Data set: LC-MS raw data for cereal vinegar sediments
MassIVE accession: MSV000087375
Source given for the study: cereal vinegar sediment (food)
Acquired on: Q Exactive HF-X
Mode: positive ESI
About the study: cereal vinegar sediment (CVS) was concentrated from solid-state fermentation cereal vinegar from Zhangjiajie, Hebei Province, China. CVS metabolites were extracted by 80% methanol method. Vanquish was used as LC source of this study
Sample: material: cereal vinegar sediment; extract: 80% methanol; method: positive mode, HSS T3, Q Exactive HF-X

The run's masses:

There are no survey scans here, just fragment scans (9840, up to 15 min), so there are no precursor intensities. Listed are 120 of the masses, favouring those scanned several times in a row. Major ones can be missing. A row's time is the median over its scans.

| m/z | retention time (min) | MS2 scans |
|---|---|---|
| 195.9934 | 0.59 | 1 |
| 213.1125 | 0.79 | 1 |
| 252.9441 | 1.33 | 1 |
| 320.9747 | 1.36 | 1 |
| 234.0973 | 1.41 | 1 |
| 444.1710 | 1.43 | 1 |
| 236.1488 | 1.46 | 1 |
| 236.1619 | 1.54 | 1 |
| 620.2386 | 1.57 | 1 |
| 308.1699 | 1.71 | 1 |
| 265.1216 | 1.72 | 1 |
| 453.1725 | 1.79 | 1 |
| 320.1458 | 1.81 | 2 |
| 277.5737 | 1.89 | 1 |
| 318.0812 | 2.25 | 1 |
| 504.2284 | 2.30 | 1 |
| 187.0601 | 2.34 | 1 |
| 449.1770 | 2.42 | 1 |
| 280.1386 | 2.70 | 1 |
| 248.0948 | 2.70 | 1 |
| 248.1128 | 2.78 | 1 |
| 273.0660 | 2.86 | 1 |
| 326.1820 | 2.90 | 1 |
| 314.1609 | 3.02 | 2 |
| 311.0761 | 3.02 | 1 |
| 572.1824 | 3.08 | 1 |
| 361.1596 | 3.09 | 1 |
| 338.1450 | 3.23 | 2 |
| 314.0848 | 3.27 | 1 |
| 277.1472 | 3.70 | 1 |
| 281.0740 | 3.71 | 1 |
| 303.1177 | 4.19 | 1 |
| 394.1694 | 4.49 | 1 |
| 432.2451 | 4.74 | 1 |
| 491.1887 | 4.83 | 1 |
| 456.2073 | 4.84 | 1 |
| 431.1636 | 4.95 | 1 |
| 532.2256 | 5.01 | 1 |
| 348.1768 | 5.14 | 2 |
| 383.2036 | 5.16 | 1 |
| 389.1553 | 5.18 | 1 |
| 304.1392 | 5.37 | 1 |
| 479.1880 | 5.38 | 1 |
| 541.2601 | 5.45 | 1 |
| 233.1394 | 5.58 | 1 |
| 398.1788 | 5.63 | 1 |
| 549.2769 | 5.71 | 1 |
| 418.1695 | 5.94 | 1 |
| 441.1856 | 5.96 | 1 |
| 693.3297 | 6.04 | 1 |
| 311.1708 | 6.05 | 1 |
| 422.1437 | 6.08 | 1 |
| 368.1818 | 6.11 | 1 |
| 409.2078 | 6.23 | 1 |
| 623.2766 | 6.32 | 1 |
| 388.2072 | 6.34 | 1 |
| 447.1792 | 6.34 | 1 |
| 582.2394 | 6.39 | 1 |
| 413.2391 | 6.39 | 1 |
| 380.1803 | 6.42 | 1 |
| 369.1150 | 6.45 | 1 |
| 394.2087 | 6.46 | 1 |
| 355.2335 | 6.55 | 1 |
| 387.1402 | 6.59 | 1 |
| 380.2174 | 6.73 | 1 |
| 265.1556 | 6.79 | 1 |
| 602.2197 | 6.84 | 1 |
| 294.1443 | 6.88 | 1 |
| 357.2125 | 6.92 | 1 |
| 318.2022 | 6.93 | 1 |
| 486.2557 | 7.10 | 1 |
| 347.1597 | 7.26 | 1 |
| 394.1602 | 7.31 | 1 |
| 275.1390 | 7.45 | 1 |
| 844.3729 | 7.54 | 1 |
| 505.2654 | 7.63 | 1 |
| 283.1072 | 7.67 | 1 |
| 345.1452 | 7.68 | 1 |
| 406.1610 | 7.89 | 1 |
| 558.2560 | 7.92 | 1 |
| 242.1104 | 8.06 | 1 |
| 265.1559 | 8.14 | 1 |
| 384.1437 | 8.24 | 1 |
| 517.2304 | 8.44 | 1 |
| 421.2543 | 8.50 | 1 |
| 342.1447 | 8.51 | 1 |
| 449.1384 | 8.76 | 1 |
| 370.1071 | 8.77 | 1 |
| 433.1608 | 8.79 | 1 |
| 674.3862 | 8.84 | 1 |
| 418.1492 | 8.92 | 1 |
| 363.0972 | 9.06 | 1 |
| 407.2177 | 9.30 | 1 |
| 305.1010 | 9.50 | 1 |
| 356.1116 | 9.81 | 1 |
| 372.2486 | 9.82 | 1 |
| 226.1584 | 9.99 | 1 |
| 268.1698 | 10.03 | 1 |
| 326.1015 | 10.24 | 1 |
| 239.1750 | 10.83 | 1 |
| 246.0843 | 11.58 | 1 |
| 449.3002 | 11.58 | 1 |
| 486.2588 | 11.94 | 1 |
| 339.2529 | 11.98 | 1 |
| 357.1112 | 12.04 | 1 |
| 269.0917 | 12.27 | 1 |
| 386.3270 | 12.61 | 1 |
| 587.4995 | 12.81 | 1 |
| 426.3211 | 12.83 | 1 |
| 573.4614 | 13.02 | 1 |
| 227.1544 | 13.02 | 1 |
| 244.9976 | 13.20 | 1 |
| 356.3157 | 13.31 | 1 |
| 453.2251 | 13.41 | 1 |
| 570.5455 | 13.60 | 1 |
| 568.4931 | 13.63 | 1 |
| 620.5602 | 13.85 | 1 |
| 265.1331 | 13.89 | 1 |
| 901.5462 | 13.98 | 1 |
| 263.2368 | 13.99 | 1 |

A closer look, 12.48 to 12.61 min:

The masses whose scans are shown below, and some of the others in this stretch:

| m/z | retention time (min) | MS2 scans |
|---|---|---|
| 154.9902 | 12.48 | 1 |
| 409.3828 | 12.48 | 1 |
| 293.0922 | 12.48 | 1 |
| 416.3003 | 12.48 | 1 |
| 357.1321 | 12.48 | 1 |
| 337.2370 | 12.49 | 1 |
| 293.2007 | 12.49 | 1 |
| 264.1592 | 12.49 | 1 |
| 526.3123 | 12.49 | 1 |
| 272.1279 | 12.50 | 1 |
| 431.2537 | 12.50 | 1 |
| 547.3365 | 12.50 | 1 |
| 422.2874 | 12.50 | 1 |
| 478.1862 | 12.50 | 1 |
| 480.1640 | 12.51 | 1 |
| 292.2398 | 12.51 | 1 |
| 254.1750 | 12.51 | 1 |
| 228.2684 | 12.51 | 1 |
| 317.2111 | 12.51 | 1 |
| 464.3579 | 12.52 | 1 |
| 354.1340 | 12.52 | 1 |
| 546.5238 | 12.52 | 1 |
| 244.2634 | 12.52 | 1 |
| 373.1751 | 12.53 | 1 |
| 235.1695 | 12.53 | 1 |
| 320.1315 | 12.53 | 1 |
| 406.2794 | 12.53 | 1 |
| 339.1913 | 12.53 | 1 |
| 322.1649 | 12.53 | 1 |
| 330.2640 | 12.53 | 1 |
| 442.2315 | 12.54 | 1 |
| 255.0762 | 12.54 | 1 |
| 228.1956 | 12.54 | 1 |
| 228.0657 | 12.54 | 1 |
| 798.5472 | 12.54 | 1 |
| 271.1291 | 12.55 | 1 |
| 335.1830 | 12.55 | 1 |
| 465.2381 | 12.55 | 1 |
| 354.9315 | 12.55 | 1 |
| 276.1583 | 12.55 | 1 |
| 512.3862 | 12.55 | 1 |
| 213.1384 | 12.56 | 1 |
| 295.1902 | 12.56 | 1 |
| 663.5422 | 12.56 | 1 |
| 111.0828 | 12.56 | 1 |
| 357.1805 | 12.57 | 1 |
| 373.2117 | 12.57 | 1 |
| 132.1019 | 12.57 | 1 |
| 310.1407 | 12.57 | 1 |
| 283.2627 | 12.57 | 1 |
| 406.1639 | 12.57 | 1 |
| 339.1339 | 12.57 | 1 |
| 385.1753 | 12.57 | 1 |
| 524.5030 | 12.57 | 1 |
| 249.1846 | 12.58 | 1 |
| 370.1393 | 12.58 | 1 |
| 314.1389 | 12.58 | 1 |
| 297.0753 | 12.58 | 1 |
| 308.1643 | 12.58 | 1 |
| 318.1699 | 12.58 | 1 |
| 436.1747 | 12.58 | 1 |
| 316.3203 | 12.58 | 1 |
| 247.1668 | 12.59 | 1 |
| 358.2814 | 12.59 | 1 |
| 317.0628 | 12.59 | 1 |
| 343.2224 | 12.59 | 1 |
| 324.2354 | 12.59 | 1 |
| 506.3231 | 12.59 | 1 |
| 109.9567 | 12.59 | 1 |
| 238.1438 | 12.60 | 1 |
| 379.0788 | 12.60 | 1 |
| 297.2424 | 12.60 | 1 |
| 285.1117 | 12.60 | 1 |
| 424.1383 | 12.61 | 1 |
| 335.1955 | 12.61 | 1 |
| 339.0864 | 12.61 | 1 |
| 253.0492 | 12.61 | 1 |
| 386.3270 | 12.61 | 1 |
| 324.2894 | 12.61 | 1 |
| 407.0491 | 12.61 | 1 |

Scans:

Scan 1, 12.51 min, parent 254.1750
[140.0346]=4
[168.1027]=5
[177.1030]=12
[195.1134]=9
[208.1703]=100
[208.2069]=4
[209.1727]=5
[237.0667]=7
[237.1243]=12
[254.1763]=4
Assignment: Composition C14H24NO3+; not identified further. (p = 1.00).
Peak formulas, by exact mass:
  140.0346 C6H6NO3+
  168.1027 C9H14NO2+
  208.1703 C13H22NO+
  254.1763 precursor

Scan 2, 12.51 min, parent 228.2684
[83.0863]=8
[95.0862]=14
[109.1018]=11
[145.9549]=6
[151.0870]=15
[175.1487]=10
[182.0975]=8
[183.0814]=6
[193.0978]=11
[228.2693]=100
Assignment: Ion formula probably C15H34N+. This scan alone may not settle the call.

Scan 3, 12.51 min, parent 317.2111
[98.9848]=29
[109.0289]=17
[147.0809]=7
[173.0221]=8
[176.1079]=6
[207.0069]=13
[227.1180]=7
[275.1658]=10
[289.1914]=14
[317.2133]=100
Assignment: C20H29O3+; most likely C20H28O3 as [M+H]+. No structure assigned.

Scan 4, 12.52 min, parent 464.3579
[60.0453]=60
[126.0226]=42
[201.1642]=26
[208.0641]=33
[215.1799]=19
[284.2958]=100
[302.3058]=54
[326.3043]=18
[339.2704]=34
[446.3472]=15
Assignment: Ion formula probably C24H50NO7+. This spectrum alone may not be enough to confirm it. (p = 0.62).
Peak formulas, by exact mass:
  201.1642 C15H21+
  215.1799 C16H23+
  284.2958 C18H38NO+
  302.3058 C18H40NO2+

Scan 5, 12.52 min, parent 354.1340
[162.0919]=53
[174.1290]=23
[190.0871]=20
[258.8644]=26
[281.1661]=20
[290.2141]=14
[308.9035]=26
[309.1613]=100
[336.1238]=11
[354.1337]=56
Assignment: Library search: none. No formula scored well. Small ions: 174.1290 C12H16N+.

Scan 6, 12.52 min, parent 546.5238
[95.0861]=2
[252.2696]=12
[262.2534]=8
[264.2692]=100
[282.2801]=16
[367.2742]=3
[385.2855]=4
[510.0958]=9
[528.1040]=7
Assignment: ceramide; Cer 18:1;O2/18:1; C36H69NO3; [M+H-H2O]+.
Peak formulas, by exact mass:
  252.2696 C17H34N+
  262.2534 C18H32N+
  264.2692 C18H34N+
  282.2801 C18H36NO+

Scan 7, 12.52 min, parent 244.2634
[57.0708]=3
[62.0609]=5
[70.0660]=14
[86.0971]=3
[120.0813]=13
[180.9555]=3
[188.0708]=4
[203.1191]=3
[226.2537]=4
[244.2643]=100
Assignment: C15H34NO+; most likely C15H33NO as [M+H]+. No structure assigned.

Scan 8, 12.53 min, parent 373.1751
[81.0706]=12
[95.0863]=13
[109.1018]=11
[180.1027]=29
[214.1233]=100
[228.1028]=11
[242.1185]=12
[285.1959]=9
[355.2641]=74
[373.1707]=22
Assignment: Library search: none. No formula scored well. Small ions: 109.1018 C8H13+, 95.0863 C7H11+, 81.0706 C6H9+.

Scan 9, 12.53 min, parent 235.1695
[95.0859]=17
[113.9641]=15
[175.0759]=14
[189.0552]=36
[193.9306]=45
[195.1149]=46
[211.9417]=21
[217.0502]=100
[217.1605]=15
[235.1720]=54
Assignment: Composition C15H23O2+; not identified further.

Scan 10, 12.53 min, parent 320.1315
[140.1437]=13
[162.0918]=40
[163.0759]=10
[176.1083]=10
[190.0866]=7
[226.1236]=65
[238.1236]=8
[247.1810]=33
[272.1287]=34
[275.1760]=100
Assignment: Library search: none. No formula scored well. Mass differences fit CH4S to 272.1287. Small ions: 140.1437 C9H18N+.

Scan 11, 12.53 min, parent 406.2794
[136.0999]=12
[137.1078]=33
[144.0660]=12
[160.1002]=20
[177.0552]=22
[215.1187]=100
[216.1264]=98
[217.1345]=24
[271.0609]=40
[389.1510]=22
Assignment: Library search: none. No formula scored well. Small ions: 144.0660 C6H10NO3+, 137.1078 C8H13N2+.

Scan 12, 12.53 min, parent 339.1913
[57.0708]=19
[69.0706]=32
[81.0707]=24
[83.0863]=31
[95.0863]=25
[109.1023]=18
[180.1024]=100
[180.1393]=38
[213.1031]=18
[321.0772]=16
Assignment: Ion formula probably C17H27N2O5+. This ion alone may not settle the call. (p = 0.65).
Peak formulas, by exact mass:
  57.0708 C4H9+
  69.0706 C5H9+
  81.0707 C6H9+
  83.0863 C6H11+
  95.0863 C7H11+
  109.1023 C8H13+
  180.1024 C10H14NO2+
  180.1393 C11H18NO+

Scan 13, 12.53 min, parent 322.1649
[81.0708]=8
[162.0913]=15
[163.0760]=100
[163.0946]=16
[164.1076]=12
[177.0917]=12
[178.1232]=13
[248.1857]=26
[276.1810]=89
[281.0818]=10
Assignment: Ion formula probably C17H24NO5+. This ion alone may not settle the call. (p = 0.77).
Peak formulas, by exact mass:
  81.0708 C6H9+
  162.0913 C10H12NO+
  163.0760 C10H11O2+
  164.1076 C10H14NO+
  177.0917 C11H13O2+
  178.1232 C11H16NO+

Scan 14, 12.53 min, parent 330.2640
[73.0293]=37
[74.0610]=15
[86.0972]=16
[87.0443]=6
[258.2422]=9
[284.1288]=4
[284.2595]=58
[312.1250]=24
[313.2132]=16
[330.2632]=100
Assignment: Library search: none. No formula scored well. Mass differences fit CH2O2 to 284.2595. Small ions: 87.0443 C4H7O2+, 86.0972 C5H12N+, 73.0293 C3H5O2+.

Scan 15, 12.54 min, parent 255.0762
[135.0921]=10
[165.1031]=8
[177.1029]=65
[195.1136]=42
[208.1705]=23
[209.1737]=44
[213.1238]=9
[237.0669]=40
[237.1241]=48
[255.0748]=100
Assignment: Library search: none. No formula scored well. Mass differences fit H2O to 237.0669. Small ions: 135.0921 C8H11N2+.

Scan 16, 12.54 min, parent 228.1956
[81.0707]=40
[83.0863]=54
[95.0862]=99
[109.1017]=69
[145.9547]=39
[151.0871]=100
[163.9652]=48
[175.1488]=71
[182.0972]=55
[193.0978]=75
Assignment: Composition C13H26NO2+; not identified further.

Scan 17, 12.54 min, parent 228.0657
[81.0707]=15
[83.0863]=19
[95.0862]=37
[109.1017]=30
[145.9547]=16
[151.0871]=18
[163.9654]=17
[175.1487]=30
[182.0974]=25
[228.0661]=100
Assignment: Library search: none. No formula scored well. Small ions: 151.0871 C8H11N2O+, 81.0707 C6H9+.

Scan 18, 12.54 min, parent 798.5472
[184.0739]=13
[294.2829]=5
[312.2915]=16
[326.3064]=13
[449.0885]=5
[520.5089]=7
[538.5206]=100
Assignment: C40H81NO12P+; most likely C40H80NO12P as [M+H]+. No structure assigned. (p = 0.97).
Peak formulas, by exact mass:
  184.0739 C5H15NO4P+
  312.2915 C19H38NO2+
  326.3064 C20H40NO2+
  538.5206 C34H68NO3+

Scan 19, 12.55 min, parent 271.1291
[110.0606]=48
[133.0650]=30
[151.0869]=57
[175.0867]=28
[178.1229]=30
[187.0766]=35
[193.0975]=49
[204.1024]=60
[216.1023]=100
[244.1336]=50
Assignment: Ion formula probably C12H19N2O5+. This scan alone may not settle the call.

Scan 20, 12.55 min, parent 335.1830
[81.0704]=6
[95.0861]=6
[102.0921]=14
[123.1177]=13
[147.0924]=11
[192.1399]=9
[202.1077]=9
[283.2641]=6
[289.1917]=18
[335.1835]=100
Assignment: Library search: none. No formula scored well. Small ions: 147.0924 C9H11N2+, 123.1177 C9H15+, 102.0921 C5H12NO+, 95.0861 C7H11+, 81.0704 C6H9+.

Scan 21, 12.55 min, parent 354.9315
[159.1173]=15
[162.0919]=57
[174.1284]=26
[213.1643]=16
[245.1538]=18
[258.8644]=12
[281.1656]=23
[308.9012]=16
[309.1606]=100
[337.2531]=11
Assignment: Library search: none. No formula scored well.

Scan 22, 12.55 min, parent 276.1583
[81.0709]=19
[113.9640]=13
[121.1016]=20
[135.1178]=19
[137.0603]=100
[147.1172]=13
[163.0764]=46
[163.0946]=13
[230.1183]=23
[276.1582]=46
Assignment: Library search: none. No formula scored well. Mass differences fit C2H6O to 230.1183, C5H7NO3 to 147.1172. Small ions: 147.1172 C11H15+, 135.1178 C10H15+, 121.1016 C9H13+.

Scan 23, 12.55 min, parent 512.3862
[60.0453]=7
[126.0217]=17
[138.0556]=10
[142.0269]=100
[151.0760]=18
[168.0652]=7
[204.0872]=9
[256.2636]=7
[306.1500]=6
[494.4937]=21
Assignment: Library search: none. Candidate ion formulas, none certain: C29H55NO4P+ 0.25. Small ions: 138.0556 C7H8NO2+.

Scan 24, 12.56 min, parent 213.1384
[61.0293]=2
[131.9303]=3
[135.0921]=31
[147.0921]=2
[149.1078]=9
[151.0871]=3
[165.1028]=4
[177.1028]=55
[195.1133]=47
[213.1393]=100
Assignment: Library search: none. No formula scored well. Mass differences fit C6H6 to 135.0921. Small ions: 149.1078 C9H13N2+, 135.0921 C8H11N2+.

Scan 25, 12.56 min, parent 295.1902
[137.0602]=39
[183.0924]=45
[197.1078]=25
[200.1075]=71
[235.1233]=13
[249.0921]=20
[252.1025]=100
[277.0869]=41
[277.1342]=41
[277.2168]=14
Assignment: C17H27O4+; most likely C17H26O4 as [M+H]+. No structure assigned.

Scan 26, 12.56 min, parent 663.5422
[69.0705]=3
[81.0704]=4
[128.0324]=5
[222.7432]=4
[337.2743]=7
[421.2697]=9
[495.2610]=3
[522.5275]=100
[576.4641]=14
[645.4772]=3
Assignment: Likely the lipid PE-Cer 34:0;O2 (C36H75N2O6P, [M+H]+). (p = 0.88).
Peak formulas, by exact mass:
  81.0704 C6H9+
  337.2743 C21H37O3+
  522.5275 C34H68NO2+

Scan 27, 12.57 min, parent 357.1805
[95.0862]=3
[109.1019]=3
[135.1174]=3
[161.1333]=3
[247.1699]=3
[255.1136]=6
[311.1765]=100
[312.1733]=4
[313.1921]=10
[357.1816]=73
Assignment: Ion formula probably C20H25N2O4+. (p = 0.52).
Peak formulas, by exact mass:
  255.1136 C15H15N2O2+
  311.1765 C19H23N2O2+
  313.1921 C19H25N2O2+
  357.1816 precursor

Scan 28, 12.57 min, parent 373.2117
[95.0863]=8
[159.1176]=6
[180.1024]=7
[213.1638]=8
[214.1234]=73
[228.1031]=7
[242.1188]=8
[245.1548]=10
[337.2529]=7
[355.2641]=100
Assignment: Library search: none. No formula scored well. Small ions: 159.1176 C12H15+, 95.0863 C7H11+.

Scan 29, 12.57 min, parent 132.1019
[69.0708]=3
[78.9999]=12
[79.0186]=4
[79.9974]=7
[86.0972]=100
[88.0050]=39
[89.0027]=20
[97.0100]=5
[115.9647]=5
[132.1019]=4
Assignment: C6H14NO2+; most likely C6H13NO2 as [M+H]+. No structure assigned. (p = 0.98).
Peak formulas, by exact mass:
  86.0972 C5H12N+
  132.1019 precursor
Structure candidates for C6H13NO2 [M+H]+, most likely first:
  Leucine, CC(C)CC(N)C(=O)O (7%)
  Isoleucine, CCC(C)C(N)C(=O)O (6%)
  Norleucine, CCCCC(N)C(=O)O (4%)
  none of these (83%)

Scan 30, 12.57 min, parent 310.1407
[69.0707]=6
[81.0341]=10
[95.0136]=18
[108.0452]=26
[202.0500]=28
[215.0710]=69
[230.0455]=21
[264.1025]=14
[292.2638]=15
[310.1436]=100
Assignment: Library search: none. No formula scored well. Small ions: 108.0452 C6H6NO+, 95.0136 C5H3O2+, 81.0341 C5H5O+, 69.0707 C5H9+.

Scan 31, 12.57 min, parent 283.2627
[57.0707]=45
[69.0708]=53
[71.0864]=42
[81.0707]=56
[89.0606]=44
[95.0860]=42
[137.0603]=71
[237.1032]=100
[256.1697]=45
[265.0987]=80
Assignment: Composition C18H35O2+; not identified further.

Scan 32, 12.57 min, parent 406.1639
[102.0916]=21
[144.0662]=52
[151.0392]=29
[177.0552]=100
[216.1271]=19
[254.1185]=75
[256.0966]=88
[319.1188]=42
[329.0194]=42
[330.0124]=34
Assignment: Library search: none. Candidate ion formulas, none certain: C16H28N3O7S+ 0.18. Small ions: 151.0392 C8H7O3+, 144.0662 C6H10NO3+, 102.0916 C5H12NO+.

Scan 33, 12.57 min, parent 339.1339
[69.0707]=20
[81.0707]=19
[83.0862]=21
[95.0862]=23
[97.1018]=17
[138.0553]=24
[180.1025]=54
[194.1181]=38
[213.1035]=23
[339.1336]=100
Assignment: Formula C19H18N2O4 ([M+H]+), rings plus double bonds: 12. No structure assigned.
Peak formulas, by exact mass:
  69.0707 C5H9+
  81.0707 C6H9+
  83.0862 C6H11+
  95.0862 C7H11+
  97.1018 C7H13+
  138.0553 C7H8NO2+
  180.1025 C10H14NO2+
  213.1035 C13H13N2O+
  339.1336 precursor

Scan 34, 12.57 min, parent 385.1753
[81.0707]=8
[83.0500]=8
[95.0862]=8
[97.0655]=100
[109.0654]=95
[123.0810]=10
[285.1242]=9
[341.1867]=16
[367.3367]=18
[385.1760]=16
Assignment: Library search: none. Candidate ion formulas, none certain: C21H25N2O5+ 0.66. Top candidate: [M+H]+ of C21H24N2O5. Under C21H25N2O5+: assigned product ions: 341.1867 C20H25N2O3+, 285.1242 C16H17N2O3+, 123.0810 C8H11O+, 109.0654 C7H9O+, 97.0655 C6H9O+, 95.0862 C7H11+, 83.0500 C5H7O+, 81.0707 C6H9+. Mass differences fit CO2 to 341.1867.

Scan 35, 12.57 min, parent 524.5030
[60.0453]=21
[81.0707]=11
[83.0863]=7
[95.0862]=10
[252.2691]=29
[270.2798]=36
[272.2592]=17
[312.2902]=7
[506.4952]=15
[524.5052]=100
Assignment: Likely the lipid Cer 33:0;O3 (C33H67NO4, [M+H-H2O]+). (p = 0.76).
Peak formulas, by exact mass:
  60.0453 C2H6NO+
  81.0707 C6H9+
  83.0863 C6H11+
  95.0862 C7H11+
  252.2691 C17H34N+
  270.2798 C17H36NO+
  272.2592 C16H34NO2+
  312.2902 C19H38NO2+
  506.4952 C33H64NO2+
  524.5052 precursor

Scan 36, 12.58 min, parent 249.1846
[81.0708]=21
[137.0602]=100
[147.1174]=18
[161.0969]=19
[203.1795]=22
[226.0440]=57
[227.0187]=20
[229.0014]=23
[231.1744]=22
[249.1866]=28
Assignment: Composition C16H25O2+; not identified further. (p = 0.95).
Peak formulas, by exact mass:
  81.0708 C6H9+
  137.0602 C8H9O2+
  147.1174 C11H15+
  161.0969 C11H13O+
  203.1795 C15H23+
  231.1744 C16H23O+
  249.1866 precursor

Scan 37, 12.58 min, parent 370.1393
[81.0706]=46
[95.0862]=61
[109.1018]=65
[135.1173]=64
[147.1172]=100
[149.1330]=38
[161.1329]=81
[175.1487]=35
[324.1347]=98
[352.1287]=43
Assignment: Level 4: C19H19N3O5 | [M+H]+.
Peak formulas, by exact mass:
  81.0706 C6H9+
  95.0862 C7H11+
  109.1018 C8H13+
  135.1173 C10H15+
  147.1172 C11H15+
  324.1347 C18H18N3O3+

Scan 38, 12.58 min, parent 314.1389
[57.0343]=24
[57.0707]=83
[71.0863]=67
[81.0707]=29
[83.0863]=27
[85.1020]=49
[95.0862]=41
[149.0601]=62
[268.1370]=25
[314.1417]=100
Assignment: Composition C18H20NO4+; not identified further. (p = 0.99).
Peak formulas, by exact mass:
  57.0343 C3H5O+
  57.0707 C4H9+
  71.0863 C5H11+
  81.0707 C6H9+
  83.0863 C6H11+
  85.1020 C6H13+
  95.0862 C7H11+
  149.0601 C9H9O2+
  314.1417 precursor

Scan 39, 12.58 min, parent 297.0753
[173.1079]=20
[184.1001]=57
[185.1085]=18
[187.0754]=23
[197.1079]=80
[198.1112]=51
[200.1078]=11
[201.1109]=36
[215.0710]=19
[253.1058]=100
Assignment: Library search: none. No formula scored well.

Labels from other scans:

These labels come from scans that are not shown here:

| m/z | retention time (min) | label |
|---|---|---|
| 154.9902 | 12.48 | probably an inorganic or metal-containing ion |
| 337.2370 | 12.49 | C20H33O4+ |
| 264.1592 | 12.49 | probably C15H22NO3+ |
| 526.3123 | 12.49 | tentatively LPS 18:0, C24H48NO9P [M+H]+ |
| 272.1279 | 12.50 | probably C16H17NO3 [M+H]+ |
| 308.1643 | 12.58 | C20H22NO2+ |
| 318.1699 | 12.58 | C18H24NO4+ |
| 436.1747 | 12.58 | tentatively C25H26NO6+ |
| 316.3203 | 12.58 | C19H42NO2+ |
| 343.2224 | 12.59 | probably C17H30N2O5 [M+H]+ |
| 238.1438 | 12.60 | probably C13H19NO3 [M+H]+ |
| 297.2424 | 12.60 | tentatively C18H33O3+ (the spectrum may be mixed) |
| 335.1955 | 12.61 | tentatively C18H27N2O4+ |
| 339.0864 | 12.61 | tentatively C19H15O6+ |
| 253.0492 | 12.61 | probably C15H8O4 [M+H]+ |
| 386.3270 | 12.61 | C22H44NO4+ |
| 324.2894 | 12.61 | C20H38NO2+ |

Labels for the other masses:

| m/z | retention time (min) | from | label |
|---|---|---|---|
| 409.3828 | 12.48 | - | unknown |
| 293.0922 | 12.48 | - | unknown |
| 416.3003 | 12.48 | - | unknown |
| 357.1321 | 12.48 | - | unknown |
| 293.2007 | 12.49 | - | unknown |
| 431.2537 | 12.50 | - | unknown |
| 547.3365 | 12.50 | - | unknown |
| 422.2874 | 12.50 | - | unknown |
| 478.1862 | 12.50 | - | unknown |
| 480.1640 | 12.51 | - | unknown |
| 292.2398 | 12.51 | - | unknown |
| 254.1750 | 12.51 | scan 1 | C14H24NO3+ |
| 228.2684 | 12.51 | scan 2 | tentatively C15H34N+ |
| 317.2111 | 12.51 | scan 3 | probably C20H28O3 [M+H]+ |
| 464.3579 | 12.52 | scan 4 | tentatively C24H50NO7+ |
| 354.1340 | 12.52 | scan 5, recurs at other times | unknown (perhaps background, or a peak's tail) |
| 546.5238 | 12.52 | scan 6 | Cer 18:1;O2/18:1, C36H69NO3 [M+H-H2O]+ |
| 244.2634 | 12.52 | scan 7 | probably C15H33NO [M+H]+ |
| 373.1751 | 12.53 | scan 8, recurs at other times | unknown (perhaps background, or a peak's tail) |
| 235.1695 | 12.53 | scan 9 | probably C15H23O2+ |
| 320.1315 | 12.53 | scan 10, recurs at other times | unknown (perhaps background, or a peak's tail) |
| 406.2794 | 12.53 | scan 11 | unknown |
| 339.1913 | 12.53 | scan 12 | tentatively C17H27N2O5+ |
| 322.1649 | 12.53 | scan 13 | tentatively C17H24NO5+ |
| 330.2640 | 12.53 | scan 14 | unknown |
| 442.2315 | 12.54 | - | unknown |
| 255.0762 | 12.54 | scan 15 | unknown |
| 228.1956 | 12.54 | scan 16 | probably C13H26NO2+ |
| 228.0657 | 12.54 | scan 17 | unknown |
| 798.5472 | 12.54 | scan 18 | probably C40H80NO12P [M+H]+ |
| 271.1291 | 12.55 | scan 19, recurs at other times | tentatively C12H19N2O5+ (perhaps background, or a peak's tail) |
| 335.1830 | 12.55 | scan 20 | unknown |
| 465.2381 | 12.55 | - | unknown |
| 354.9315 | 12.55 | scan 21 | unknown |
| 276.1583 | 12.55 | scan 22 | unknown |
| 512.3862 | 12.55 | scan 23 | unknown |
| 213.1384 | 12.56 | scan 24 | unknown |
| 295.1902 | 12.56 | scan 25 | probably C17H26O4 [M+H]+ |
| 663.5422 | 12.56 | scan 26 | likely PE-Cer 34:0;O2, C36H75N2O6P [M+H]+ |
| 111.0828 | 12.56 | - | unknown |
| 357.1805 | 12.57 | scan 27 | tentatively C20H25N2O4+ |
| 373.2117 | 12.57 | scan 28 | unknown |
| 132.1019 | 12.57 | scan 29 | probably C6H13NO2 [M+H]+ |
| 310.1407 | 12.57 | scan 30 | unknown |
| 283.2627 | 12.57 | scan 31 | probably C18H35O2+ |
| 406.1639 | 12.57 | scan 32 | unknown |
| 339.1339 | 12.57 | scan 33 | probably C19H18N2O4 [M+H]+ |
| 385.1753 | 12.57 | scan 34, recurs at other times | unknown (perhaps background, or a peak's tail) |
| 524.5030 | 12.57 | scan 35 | likely Cer 33:0;O3, C33H67NO4 [M+H-H2O]+ |
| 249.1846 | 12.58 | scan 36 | C16H25O2+ |
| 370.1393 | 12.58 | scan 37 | probably C19H19N3O5 [M+H]+ |
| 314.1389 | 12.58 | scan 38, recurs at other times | C18H20NO4+ (perhaps background, or a peak's tail) |
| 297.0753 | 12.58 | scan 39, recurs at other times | unknown (perhaps background, or a peak's tail) |
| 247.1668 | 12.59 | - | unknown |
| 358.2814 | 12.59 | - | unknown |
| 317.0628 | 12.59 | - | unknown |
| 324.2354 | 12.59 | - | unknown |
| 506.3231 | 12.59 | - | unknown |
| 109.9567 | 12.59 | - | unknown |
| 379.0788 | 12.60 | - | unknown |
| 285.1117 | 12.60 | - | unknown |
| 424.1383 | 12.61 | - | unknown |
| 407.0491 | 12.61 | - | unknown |